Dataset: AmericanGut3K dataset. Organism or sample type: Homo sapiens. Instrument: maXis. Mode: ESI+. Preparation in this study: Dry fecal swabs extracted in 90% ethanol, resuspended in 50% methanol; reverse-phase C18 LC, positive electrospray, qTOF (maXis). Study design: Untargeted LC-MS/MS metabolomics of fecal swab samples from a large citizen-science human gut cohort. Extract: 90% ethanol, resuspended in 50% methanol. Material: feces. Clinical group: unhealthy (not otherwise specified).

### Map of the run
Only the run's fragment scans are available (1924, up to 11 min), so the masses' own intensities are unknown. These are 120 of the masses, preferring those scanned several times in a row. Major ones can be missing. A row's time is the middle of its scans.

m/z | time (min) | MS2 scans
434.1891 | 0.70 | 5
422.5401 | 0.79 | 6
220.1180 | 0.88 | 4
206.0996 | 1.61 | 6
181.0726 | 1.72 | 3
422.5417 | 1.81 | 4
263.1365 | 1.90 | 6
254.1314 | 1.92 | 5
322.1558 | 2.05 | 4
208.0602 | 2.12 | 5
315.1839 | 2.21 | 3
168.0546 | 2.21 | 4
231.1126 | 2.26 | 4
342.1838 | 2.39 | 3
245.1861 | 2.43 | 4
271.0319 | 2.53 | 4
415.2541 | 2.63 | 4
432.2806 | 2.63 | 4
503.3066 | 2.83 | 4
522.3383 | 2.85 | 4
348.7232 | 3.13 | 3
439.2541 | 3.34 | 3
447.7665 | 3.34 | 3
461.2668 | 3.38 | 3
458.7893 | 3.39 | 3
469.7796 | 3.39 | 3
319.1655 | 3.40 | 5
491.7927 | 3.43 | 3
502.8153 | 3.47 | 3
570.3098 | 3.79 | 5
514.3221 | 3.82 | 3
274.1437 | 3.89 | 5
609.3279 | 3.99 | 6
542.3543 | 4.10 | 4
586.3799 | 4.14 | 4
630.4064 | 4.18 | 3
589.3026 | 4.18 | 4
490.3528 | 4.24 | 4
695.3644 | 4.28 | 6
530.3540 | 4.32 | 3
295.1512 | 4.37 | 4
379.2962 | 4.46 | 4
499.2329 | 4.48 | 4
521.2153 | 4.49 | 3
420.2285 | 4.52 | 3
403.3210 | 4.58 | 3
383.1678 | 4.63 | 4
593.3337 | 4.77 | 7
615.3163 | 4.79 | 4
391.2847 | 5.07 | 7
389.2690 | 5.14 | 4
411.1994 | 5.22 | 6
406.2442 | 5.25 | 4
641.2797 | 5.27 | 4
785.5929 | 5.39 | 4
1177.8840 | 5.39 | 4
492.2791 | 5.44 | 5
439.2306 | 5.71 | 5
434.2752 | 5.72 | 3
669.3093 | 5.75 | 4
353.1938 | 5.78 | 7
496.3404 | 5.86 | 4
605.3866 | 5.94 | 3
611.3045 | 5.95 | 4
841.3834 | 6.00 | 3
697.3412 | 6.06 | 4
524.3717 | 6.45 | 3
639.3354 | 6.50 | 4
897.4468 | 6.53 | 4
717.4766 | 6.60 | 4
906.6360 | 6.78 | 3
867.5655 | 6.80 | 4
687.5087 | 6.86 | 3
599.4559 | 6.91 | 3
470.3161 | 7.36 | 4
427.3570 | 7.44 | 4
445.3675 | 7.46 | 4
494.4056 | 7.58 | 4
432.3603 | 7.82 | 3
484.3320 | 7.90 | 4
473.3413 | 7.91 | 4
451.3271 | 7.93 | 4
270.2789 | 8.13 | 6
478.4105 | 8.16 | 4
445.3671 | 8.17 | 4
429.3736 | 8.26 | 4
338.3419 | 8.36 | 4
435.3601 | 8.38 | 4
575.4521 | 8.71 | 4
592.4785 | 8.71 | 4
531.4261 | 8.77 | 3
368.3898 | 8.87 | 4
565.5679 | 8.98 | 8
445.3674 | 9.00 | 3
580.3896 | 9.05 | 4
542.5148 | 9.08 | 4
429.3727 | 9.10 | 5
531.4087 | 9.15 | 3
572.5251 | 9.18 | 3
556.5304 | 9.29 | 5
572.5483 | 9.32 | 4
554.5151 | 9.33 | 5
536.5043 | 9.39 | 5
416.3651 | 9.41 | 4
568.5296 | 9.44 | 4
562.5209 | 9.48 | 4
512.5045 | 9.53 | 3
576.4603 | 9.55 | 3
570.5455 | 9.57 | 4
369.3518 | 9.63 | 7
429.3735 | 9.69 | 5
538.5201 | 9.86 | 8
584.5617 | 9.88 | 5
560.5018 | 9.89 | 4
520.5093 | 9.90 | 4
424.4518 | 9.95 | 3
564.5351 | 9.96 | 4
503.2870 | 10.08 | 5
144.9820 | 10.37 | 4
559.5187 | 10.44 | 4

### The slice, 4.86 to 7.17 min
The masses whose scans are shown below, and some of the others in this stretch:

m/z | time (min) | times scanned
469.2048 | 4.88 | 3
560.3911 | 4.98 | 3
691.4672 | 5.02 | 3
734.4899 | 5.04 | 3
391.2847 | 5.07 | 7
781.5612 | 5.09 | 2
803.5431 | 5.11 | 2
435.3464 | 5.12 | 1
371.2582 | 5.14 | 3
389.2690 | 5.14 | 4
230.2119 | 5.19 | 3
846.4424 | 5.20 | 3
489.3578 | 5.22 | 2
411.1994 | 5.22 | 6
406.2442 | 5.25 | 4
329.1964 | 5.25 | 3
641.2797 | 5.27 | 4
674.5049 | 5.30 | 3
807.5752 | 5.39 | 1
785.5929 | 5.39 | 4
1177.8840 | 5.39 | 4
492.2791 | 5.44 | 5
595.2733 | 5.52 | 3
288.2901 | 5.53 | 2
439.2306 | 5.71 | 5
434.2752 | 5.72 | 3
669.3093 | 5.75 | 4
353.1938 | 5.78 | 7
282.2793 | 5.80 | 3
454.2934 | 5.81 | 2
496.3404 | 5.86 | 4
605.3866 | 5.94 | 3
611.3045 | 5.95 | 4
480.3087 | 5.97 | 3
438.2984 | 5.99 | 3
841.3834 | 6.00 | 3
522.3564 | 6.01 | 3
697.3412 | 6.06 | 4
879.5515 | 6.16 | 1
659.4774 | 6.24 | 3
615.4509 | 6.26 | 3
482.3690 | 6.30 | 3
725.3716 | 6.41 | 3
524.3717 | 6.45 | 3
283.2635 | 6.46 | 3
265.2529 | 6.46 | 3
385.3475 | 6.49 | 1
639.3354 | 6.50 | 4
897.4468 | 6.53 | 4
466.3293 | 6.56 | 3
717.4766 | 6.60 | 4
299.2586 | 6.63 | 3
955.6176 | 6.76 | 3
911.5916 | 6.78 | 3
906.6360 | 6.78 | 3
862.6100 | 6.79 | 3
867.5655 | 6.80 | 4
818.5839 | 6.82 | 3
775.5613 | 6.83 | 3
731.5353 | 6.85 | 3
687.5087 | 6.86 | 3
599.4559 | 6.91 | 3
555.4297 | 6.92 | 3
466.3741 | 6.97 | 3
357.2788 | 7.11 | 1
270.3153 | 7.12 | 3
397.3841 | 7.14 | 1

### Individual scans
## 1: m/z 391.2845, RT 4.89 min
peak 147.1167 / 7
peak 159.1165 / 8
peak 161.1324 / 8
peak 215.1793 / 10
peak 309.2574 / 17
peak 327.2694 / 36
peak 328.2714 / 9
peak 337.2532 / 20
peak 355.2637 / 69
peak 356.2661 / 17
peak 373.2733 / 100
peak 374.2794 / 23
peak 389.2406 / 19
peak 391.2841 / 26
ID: Level 3: C24H38O4 | [M+H]+ | 12-Ketolithocholic acid or isomer | CC(CCC(=O)O)C1CCC2C3CCC4CC(O)CCC4(C)C3CC(=O)C12C. (Lipids and lipid-like molecules / Steroids and steroid derivatives).
Fragment ions:
  147.1167 = C11H15+
  159.1165 = C12H15+
  161.1324 = C12H17+
  215.1793 = C16H23+
  309.2574 = C23H33+
  327.2694 = C23H35O+ (loss of CH2O2 + H2O)
  337.2532 = C24H33O+ (loss of 3 H2O)
  355.2637 = C24H35O2+ (loss of 2 H2O)
  373.2733 = C24H37O3+ (loss of H2O)
  391.2841 = C24H39O4+ precursor

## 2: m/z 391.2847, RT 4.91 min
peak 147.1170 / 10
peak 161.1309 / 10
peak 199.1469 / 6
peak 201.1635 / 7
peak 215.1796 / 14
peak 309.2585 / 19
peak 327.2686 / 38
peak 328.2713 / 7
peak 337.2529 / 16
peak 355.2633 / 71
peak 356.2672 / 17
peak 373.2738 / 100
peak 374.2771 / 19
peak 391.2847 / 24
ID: Formula C24H38O4, ion [M+H]+. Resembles 12-Ketolithocholic acid (CC(CCC(=O)O)C1CCC2C3CCC4CC(O)CCC4(C)C3CC(=O)C12C) but not peak for peak; possibly an isomer. Compound class: Lipids and lipid-like molecules > Steroids and steroid derivatives.
Fragment ions:
  147.1170 = C11H15+
  201.1635 = C15H21+
  215.1796 = C16H23+
  309.2585 = C23H33+
  327.2686 = C23H35O+ (loss of CH2O2 + H2O)
  337.2529 = C24H33O+ (loss of 3 H2O)
  355.2633 = C24H35O2+ (loss of 2 H2O)
  373.2738 = C24H37O3+ (loss of H2O)
  391.2847 = C24H39O4+ precursor

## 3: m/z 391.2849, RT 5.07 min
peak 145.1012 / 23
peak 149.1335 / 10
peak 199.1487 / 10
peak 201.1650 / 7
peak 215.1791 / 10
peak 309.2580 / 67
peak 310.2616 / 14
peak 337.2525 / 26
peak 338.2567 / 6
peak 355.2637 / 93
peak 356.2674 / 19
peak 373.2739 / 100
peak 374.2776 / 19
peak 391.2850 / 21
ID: [M+H]+ of 12-Ketolithocholic acid (C24H38O4); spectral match. C1CC(C(C)CCC(=O)O)C2(C)C(=O)CC3C(CCC4CC(O)CCC43C)C12. Compound class: Lipids and lipid-like molecules / Steroids and steroid derivatives.
Fragment ions:
  145.1012 = C11H13+
  149.1335 = C11H17+
  199.1487 = C15H19+
  215.1791 = C16H23+
  309.2580 = C23H33+
  337.2525 = C24H33O+ (loss of 3 H2O)
  355.2637 = C24H35O2+ (loss of 2 H2O)
  373.2739 = C24H37O3+ (loss of H2O)
  391.2850 = C24H39O4+ precursor

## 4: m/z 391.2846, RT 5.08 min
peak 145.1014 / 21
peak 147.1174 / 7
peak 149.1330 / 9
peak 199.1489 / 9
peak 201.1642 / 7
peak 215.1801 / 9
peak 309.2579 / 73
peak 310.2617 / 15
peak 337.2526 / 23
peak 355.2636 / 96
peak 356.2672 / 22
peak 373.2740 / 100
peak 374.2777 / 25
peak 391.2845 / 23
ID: Level 2: 12-Ketolithocholic acid | C24H38O4 | [M+H]+ | CC(CCC(=O)O)C1CCC2C3CCC4CC(O)CCC4(C)C3CC(=O)C12C. Compound class: Steroids and steroid derivatives.
Fragment ions:
  145.1014 = C11H13+
  149.1330 = C11H17+
  199.1489 = C15H19+
  201.1642 = C15H21+
  215.1801 = C16H23+
  309.2579 = C23H33+
  337.2526 = C24H33O+ (loss of 3 H2O)
  355.2636 = C24H35O2+ (loss of 2 H2O)
  373.2740 = C24H37O3+ (loss of H2O)
  391.2845 = C24H39O4+ precursor

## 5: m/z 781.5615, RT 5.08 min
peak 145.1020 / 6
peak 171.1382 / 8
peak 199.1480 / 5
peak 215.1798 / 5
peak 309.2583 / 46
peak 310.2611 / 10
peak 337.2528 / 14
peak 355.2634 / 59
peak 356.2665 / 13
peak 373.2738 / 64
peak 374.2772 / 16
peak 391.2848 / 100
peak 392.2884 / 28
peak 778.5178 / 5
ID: Elutes with scan 3, and the two masses fit one molecule, C24H38O4, as [M+H]+ there and [2M+H]+ here. So this ion is probably C48H77O8+.
Fragment ions:
  145.1020 = C11H13+
  171.1382 = C10H19O2+
  199.1480 = C15H19+
  215.1798 = C16H23+
  309.2583 = C23H33+
  337.2528 = C24H33O+
  355.2634 = C24H35O2+
  373.2738 = C24H37O3+
  391.2848 = C24H39O4+

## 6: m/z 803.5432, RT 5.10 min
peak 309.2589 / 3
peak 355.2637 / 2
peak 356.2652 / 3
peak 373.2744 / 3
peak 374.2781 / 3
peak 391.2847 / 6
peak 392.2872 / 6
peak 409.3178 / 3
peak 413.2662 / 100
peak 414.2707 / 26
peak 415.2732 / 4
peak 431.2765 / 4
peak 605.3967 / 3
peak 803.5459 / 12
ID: Elutes with scan 3, and together they fit one molecule, C24H38O4, as [M+H]+ there and [2M+Na]+ here. So this ion is probably C48H76NaO8+.
Fragment ions:
  391.2847 = C24H39O4+
  413.2662 = C24H38NaO4+
  431.2765 = C24H40NaO5+
  803.5459 = C48H76NaO8+ precursor

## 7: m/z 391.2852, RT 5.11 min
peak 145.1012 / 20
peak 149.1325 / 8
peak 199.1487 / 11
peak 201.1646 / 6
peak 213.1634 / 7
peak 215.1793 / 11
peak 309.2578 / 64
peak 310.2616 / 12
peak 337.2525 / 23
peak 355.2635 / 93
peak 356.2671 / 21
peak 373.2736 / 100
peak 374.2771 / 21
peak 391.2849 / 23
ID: [M+H]+ of C24H38O4. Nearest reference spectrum 12-Ketolithocholic acid, CC(CCC(=O)O)C1CCC2C3CCC4CC(O)CCC4(C)C3CC(=O)C12C; the fit is partial, so an isomer is as likely. Belongs to Steroids and steroid derivatives.
Fragment ions:
  145.1012 = C11H13+
  149.1325 = C11H17+
  199.1487 = C15H19+
  201.1646 = C15H21+
  213.1634 = C16H21+
  215.1793 = C16H23+
  309.2578 = C23H33+
  337.2525 = C24H33O+ (loss of 3 H2O)
  355.2635 = C24H35O2+ (loss of 2 H2O)
  373.2736 = C24H37O3+ (loss of H2O)
  391.2849 = C24H39O4+ precursor

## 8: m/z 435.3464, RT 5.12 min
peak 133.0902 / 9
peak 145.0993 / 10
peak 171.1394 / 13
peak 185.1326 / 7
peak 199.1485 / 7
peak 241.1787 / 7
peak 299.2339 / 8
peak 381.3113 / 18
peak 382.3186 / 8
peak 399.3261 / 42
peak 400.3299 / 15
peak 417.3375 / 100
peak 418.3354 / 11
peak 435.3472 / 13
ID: Ion formula C27H47O4+; adduct and structure open. (p = 0.98). Likely class: Steroids and steroid derivatives.
Fragment ions:
  185.1326 = C14H17+
  199.1485 = C15H19+
  399.3261 = C27H43O2+ (loss of 2 H2O)
  417.3375 = C27H45O3+ (loss of H2O)
  435.3472 = C27H47O4+ precursor

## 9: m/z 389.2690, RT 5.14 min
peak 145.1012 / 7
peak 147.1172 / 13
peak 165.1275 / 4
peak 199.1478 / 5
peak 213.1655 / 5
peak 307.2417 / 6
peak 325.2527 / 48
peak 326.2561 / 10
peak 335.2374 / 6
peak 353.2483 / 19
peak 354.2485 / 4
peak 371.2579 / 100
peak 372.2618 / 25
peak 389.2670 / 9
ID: Ion formula C24H37O4+; adduct and structure open. (p = 1.00). Likely class: Steroids and steroid derivatives.
Fragment ions:
  145.1012 = C11H13+
  147.1172 = C11H15+
  199.1478 = C15H19+
  307.2417 = C23H31+
  325.2527 = C23H33O+ (loss of CH2O2 + H2O)
  335.2374 = C24H31O+ (loss of 3 H2O)
  353.2483 = C24H33O2+ (loss of 2 H2O)
  371.2579 = C24H35O3+ (loss of H2O)
  389.2670 = C24H37O4+ precursor

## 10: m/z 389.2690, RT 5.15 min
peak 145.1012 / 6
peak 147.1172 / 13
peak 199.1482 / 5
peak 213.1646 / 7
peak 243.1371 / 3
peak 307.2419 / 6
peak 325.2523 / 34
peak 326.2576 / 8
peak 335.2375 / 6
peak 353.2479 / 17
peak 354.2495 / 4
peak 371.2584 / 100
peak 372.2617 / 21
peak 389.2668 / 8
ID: Ion formula C24H37O4+; adduct and structure open. (p = 1.00). Likely class: Steroids and steroid derivatives.
Fragment ions:
  145.1012 = C11H13+
  147.1172 = C11H15+
  199.1482 = C15H19+
  213.1646 = C16H21+
  307.2419 = C23H31+
  325.2523 = C23H33O+ (loss of CH2O2 + H2O)
  335.2375 = C24H31O+ (loss of 3 H2O)
  353.2479 = C24H33O2+ (loss of 2 H2O)
  371.2584 = C24H35O3+ (loss of H2O)
  389.2668 = C24H37O4+ precursor

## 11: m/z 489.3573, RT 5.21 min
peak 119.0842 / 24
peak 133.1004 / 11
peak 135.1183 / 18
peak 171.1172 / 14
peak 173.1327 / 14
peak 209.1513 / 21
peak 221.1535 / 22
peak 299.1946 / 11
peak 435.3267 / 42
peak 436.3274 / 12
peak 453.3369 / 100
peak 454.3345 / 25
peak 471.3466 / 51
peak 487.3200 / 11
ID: Ion formula C30H49O5+; adduct and structure open. (p = 0.99).
Fragment ions:
  133.1004 = C10H13+
  171.1172 = C13H15+
  173.1327 = C13H17+
  221.1535 = C14H21O2+
  435.3267 = C30H43O2+ (loss of 3 H2O)
  453.3369 = C30H45O3+ (loss of 2 H2O)
  471.3466 = C30H47O4+ (loss of H2O)
Possible structures for C30H48O5 [M+H]+ (probability):
  CC1CC2OC3(OC2C(C)(C)O)C1C1(C)CCC24CC25CCC(O)C(C)(C)C5CCC4C1(C)C3O: 0.15
  other: 0.85

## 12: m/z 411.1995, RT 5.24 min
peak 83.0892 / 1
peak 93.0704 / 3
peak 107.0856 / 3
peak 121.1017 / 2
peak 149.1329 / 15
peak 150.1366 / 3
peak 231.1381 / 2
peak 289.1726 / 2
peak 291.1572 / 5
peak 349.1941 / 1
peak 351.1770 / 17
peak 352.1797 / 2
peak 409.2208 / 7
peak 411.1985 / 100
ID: Likely formula C19H32O8 ([M+Na]+, ion C19H32NaO8+). (p = 0.99). Likely class: Carboxylic acids and derivatives.
Fragment ions:
  93.0704 = C7H9+
  107.0856 = C8H11+
  121.1017 = C9H13+
  149.1329 = C11H17+
  291.1572 = C15H24NaO4+
  351.1770 = C17H28NaO6+ (loss of C2H4O2)
  411.1985 = C19H32NaO8+ precursor

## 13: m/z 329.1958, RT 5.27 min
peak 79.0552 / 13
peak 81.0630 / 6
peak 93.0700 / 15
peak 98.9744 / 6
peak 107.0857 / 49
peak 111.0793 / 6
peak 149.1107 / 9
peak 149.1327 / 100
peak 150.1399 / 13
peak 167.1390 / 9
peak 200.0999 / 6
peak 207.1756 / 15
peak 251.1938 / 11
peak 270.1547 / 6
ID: Ion formula C17H29O6+; adduct and structure open. (p = 0.95).
Fragment ions:
  79.0552 = C6H7+
  93.0700 = C7H9+
  107.0857 = C8H11+
  149.1327 = C11H17+

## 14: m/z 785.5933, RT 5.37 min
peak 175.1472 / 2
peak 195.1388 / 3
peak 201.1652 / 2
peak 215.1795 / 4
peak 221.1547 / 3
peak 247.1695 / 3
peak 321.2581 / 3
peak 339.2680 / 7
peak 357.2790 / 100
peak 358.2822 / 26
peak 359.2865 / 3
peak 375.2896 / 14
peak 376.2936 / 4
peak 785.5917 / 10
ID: Ion formula C48H81O8+; adduct and structure open. (p = 1.00). Likely class: Steroids and steroid derivatives.
Fragment ions:
  215.1795 = C16H23+
  339.2680 = C24H35O+
  357.2790 = C24H37O2+
  375.2896 = C24H39O3+
  785.5917 = C48H81O8+ precursor

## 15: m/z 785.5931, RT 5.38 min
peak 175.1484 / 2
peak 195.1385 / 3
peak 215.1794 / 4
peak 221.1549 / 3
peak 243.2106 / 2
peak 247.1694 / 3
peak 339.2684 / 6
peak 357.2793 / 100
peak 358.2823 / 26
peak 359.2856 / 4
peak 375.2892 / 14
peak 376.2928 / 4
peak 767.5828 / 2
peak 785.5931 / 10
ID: Ion formula C48H81O8+; adduct and structure open. (p = 1.00). Likely class: Steroids and steroid derivatives.
Fragment ions:
  339.2684 = C24H35O+
  357.2793 = C24H37O2+
  375.2892 = C24H39O3+
  785.5931 = C48H81O8+ precursor

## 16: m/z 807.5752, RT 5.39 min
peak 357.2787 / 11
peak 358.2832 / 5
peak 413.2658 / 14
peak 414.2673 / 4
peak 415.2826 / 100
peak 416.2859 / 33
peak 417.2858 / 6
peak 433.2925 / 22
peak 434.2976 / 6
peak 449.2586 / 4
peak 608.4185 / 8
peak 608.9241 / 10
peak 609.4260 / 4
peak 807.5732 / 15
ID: Ion formula C48H80NaO8+; adduct and structure open. (p = 1.00). Likely class: Steroids and steroid derivatives.
Fragment ions:
  357.2787 = C24H37O2+
  413.2658 = C24H38NaO4+
  415.2826 = C24H40NaO4+
  417.2858 = C22H41O7+
  433.2925 = C24H42NaO5+
  807.5732 = C48H80NaO8+ precursor

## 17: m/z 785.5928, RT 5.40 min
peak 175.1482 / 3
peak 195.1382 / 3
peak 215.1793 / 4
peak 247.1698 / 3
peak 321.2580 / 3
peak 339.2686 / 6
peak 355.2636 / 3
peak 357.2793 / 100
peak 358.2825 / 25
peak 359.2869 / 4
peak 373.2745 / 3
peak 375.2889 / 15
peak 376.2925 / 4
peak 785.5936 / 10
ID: Ion formula C48H81O8+; adduct and structure open. (p = 1.00). Likely class: Steroids and steroid derivatives.
Fragment ions:
  339.2686 = C24H35O+
  357.2793 = C24H37O2+
  375.2889 = C24H39O3+
  785.5936 = C48H81O8+ precursor

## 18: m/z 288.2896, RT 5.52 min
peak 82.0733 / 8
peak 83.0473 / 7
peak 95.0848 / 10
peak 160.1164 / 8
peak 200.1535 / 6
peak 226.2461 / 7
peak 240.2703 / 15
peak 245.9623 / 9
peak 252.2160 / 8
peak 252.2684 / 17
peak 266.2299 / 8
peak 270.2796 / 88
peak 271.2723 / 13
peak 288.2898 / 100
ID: Likely formula C17H37NO2 ([M+H]+, ion C17H38NO2+). (p = 0.90).
Fragment ions:
  95.0848 = C7H11+
  252.2684 = C17H34N+ (loss of 2 H2O)
  270.2796 = C17H36NO+ (loss of H2O)
  288.2898 = C17H38NO2+ precursor

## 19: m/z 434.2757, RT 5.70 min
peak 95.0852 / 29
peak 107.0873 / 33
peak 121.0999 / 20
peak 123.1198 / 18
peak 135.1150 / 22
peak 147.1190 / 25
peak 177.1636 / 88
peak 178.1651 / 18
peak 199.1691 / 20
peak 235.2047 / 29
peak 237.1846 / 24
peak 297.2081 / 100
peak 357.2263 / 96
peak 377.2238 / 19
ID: Ion formula C21H40NO8+; adduct and structure open. (p = 1.00). Likely class: Carboxylic acids and derivatives.
Fragment ions:
  95.0852 = C7H11+
  177.1636 = C13H21+
  199.1691 = C12H23O2+
  237.1846 = C15H25O2+
  297.2081 = C20H27NO+•
  357.2263 = C19H33O6+ (loss of C2H7NO2)

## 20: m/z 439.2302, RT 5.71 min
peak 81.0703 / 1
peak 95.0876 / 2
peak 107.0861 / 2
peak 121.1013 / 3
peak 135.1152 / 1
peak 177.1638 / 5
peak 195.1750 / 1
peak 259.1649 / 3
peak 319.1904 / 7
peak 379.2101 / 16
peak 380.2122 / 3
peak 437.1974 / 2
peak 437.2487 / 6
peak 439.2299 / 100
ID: Likely formula C21H36O8 ([M+Na]+, ion C21H36NaO8+). (p = 0.98). Likely class: Carboxylic acids and derivatives.
Fragment ions:
  81.0703 = C6H9+
  107.0861 = C8H11+
  121.1013 = C9H13+
  177.1638 = C13H21+
  195.1750 = C13H23O+
  319.1904 = C19H27O4+
  379.2101 = C19H32NaO6+ (loss of C2H4O2)
  439.2299 = C21H36NaO8+ precursor

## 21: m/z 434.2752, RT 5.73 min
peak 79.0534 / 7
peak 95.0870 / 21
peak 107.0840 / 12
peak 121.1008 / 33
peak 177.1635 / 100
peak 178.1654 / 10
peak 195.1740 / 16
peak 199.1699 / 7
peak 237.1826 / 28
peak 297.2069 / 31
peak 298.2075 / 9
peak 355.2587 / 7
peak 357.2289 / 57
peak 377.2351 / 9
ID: Appears at about the same time as scan 20, and together they fit one molecule, C21H36O8, as [M+Na]+ there and [M+NH4]+ here. That would make the ion C21H40NO8+.
Fragment ions:
  79.0534 = C6H7+
  121.1008 = C9H13+
  177.1635 = C13H21+
  195.1740 = C13H23O+
  199.1699 = C12H23O2+
  297.2069 = C17H29O4+
Possible structures for C21H36O8 [M+NH4]+ (probability):
  [7-acetyloxy-4,4-bis(3-acetyloxypropyl)heptyl] acetate, CC(=O)OCCCC(CCCOC(C)=O)(CCCOC(C)=O)CCCOC(C)=O: 0.07
  [(2S,3S,4R)-2,3,4-triacetyloxytridecyl] acetate, CCCCCCCCCC(OC(C)=O)C(OC(C)=O)C(COC(C)=O)OC(C)=O: 0.05
  other: 0.88

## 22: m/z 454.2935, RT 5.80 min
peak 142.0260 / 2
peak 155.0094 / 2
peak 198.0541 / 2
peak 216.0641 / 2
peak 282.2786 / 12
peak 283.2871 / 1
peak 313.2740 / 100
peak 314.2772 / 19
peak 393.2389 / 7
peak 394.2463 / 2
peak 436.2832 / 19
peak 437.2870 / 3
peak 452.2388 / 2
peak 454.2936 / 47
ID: LPE 16:0, C21H44NO7P, [M+H]+; lysophosphatidylethanolamine by its class-specific fragments.
Fragment ions:
  282.2786 = C18H36NO+
  313.2740 = C19H37O3+
  393.2389 = C19H38O6P+ (loss of C2H7NO)
  436.2832 = C21H43NO6P+ (loss of H2O)
  454.2936 = C21H45NO7P+ precursor

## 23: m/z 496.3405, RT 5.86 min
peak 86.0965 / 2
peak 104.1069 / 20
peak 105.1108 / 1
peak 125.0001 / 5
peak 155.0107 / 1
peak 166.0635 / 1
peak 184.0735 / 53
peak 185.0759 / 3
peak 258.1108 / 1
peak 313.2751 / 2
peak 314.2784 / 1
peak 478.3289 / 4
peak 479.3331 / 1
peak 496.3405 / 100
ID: [M+H]+ of LPC 16:0, C24H50NO7P (rule-based lipid annotation).
Fragment ions:
  104.1069 = C5H14NO+
  125.0001 = C2H6O4P+
  184.0735 = C5H15NO4P+
  478.3289 = C24H49NO6P+ (loss of H2O)
  496.3405 = C24H51NO7P+ precursor

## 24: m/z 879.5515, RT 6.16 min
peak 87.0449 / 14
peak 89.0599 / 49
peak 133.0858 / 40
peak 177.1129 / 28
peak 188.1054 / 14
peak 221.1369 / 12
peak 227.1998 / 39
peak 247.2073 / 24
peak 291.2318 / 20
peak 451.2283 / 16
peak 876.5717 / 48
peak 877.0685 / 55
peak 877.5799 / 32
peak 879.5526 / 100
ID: Low-mass fragments fit 133.0858 C6H13O3+, 89.0599 C4H9O2+. No formula scored well. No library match.

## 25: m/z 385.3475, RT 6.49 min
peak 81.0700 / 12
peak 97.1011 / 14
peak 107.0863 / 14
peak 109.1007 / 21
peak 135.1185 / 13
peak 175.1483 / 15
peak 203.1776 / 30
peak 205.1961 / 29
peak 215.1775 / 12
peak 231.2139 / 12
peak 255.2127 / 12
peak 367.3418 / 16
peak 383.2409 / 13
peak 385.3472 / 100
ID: Best ion formula, uncertain: C27H45O+.

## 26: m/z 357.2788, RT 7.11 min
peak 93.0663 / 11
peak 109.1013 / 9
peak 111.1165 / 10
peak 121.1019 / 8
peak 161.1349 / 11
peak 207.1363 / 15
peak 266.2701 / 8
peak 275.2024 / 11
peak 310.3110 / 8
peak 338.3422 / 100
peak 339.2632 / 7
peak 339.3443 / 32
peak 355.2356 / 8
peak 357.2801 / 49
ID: Best ion formula, uncertain: C24H37O2+. Much of the strong signal is not assigned to this ion.

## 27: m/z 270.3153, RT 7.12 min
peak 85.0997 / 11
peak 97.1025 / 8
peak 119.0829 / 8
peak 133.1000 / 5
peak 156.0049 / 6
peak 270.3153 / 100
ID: Ion formula C18H40N+; adduct and structure open.

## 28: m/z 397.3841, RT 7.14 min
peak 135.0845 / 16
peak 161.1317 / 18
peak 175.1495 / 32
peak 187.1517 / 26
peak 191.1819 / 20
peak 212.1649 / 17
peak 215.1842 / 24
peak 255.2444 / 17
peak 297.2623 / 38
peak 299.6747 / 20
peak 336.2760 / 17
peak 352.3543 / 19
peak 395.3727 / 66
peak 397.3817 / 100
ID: Best ion formula, uncertain: C29H49+. A better scan would help confirm this.

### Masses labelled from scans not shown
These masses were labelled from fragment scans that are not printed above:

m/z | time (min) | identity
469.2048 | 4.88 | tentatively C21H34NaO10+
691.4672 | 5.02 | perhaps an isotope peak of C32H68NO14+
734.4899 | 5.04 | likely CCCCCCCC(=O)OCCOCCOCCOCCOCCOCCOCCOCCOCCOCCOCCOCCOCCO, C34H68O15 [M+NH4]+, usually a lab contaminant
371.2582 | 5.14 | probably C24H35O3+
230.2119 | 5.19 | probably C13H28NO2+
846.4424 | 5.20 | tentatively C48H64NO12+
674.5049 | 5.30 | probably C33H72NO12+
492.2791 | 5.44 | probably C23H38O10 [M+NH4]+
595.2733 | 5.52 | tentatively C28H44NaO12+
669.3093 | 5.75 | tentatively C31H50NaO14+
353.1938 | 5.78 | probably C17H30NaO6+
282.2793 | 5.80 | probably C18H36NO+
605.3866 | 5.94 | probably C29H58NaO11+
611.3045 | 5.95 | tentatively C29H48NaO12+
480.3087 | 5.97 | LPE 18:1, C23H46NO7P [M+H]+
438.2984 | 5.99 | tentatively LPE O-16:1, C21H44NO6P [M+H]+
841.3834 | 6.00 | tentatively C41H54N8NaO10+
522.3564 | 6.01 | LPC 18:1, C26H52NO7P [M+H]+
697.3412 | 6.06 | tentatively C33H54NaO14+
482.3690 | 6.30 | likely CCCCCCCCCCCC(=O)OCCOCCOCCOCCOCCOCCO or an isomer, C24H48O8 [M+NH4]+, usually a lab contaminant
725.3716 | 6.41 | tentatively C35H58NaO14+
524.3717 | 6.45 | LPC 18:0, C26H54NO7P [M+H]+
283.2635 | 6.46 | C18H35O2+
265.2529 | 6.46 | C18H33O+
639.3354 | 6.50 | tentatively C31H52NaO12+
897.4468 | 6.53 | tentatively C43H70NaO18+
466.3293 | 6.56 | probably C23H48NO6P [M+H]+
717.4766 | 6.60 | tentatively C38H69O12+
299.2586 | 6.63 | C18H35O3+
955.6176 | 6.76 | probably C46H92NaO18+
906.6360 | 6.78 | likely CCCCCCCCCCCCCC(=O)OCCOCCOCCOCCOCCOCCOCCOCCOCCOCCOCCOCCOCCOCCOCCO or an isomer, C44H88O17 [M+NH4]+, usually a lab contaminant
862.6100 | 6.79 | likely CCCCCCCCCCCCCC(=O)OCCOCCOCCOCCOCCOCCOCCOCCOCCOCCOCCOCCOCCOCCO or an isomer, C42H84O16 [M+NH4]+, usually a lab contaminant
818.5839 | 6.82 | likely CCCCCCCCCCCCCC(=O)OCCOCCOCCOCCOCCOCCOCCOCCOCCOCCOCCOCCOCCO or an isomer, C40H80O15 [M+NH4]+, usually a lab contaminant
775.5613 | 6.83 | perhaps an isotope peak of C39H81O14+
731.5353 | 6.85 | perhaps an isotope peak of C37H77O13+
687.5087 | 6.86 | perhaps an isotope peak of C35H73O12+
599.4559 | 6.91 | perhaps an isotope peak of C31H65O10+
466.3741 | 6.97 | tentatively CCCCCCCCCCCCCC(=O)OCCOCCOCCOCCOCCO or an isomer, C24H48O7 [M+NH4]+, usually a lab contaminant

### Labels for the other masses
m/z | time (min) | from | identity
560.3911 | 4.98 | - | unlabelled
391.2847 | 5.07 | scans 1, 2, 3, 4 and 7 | putatively 12-Ketolithocholic acid, C24H38O4 [M+H]+
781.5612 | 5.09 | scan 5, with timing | probably [2M+H]+ of the molecule that gives 391.2847 (putatively 12-Ketolithocholic acid)
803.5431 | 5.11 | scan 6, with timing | probably [2M+Na]+ of the molecule that gives 391.2847 (putatively 12-Ketolithocholic acid)
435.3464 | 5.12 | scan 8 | C27H47O4+
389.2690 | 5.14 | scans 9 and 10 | C24H37O4+
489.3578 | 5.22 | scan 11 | C30H49O5+
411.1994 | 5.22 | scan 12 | probably C19H32O8 [M+Na]+
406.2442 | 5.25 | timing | probably [M+NH4]+ of the molecule that gives 411.1994 (C19H32O8)
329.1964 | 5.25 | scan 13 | C17H29O6+
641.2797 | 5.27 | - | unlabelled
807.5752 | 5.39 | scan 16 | C48H80NaO8+
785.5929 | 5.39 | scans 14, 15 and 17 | C48H81O8+
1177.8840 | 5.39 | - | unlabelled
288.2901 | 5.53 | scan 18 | probably C17H37NO2 [M+H]+
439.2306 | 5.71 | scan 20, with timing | probably [M+Na]+ of the molecule that gives 434.2752 (C21H36O8)
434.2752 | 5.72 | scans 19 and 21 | probably C21H36O8 [M+NH4]+
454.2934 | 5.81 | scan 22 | LPE 16:0, C21H44NO7P [M+H]+
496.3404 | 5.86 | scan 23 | LPC 16:0, C24H50NO7P [M+H]+
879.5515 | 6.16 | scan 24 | unlabelled
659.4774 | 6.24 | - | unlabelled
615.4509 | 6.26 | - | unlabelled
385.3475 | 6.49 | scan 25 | tentatively C27H45O+
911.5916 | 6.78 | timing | probably [M+Na]+ of the molecule that gives 906.6360 (C44H88O17), usually a lab contaminant
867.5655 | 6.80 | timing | probably [M+Na]+ of the molecule that gives 862.6100 (C42H84O16), usually a lab contaminant
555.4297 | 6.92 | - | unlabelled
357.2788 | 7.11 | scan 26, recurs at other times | tentatively C24H37O2+ (the spectrum may be mixed) (perhaps background, or a peak's tail)
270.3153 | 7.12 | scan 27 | probably C18H40N+
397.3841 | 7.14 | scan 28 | tentatively C29H49+

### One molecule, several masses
- At 5.07 min, 3 masses probably come from one molecule, putatively 12-Ketolithocholic acid (C24H38O4): 391.2847 [M+H]+, 781.5612 [2M+H]+ and 803.5431 [2M+Na]+.
- At 5.22 min, 2 masses probably come from one molecule, C19H32O8: 411.1994 [M+Na]+ and 406.2442 [M+NH4]+.
- At 5.72 min, 2 masses probably come from one molecule, C21H36O8: 434.2752 [M+NH4]+ and 439.2306 [M+Na]+.
- At 6.78 min, 2 masses probably come from one molecule, likely CCCCCCCCCCCCCC(=O)OCCOCCOCCOCCOCCOCCOCCOCCOCCOCCOCCOCCOCCOCCOCCO or an isomer (C44H88O17), usually a lab contaminant: 906.6360 [M+NH4]+ and 911.5916 [M+Na]+.
- At 6.79 min, 2 masses probably come from one molecule, likely CCCCCCCCCCCCCC(=O)OCCOCCOCCOCCOCCOCCOCCOCCOCCOCCOCCOCCOCCOCCO or an isomer (C42H84O16), usually a lab contaminant: 862.6100 [M+NH4]+ and 867.5655 [M+Na]+.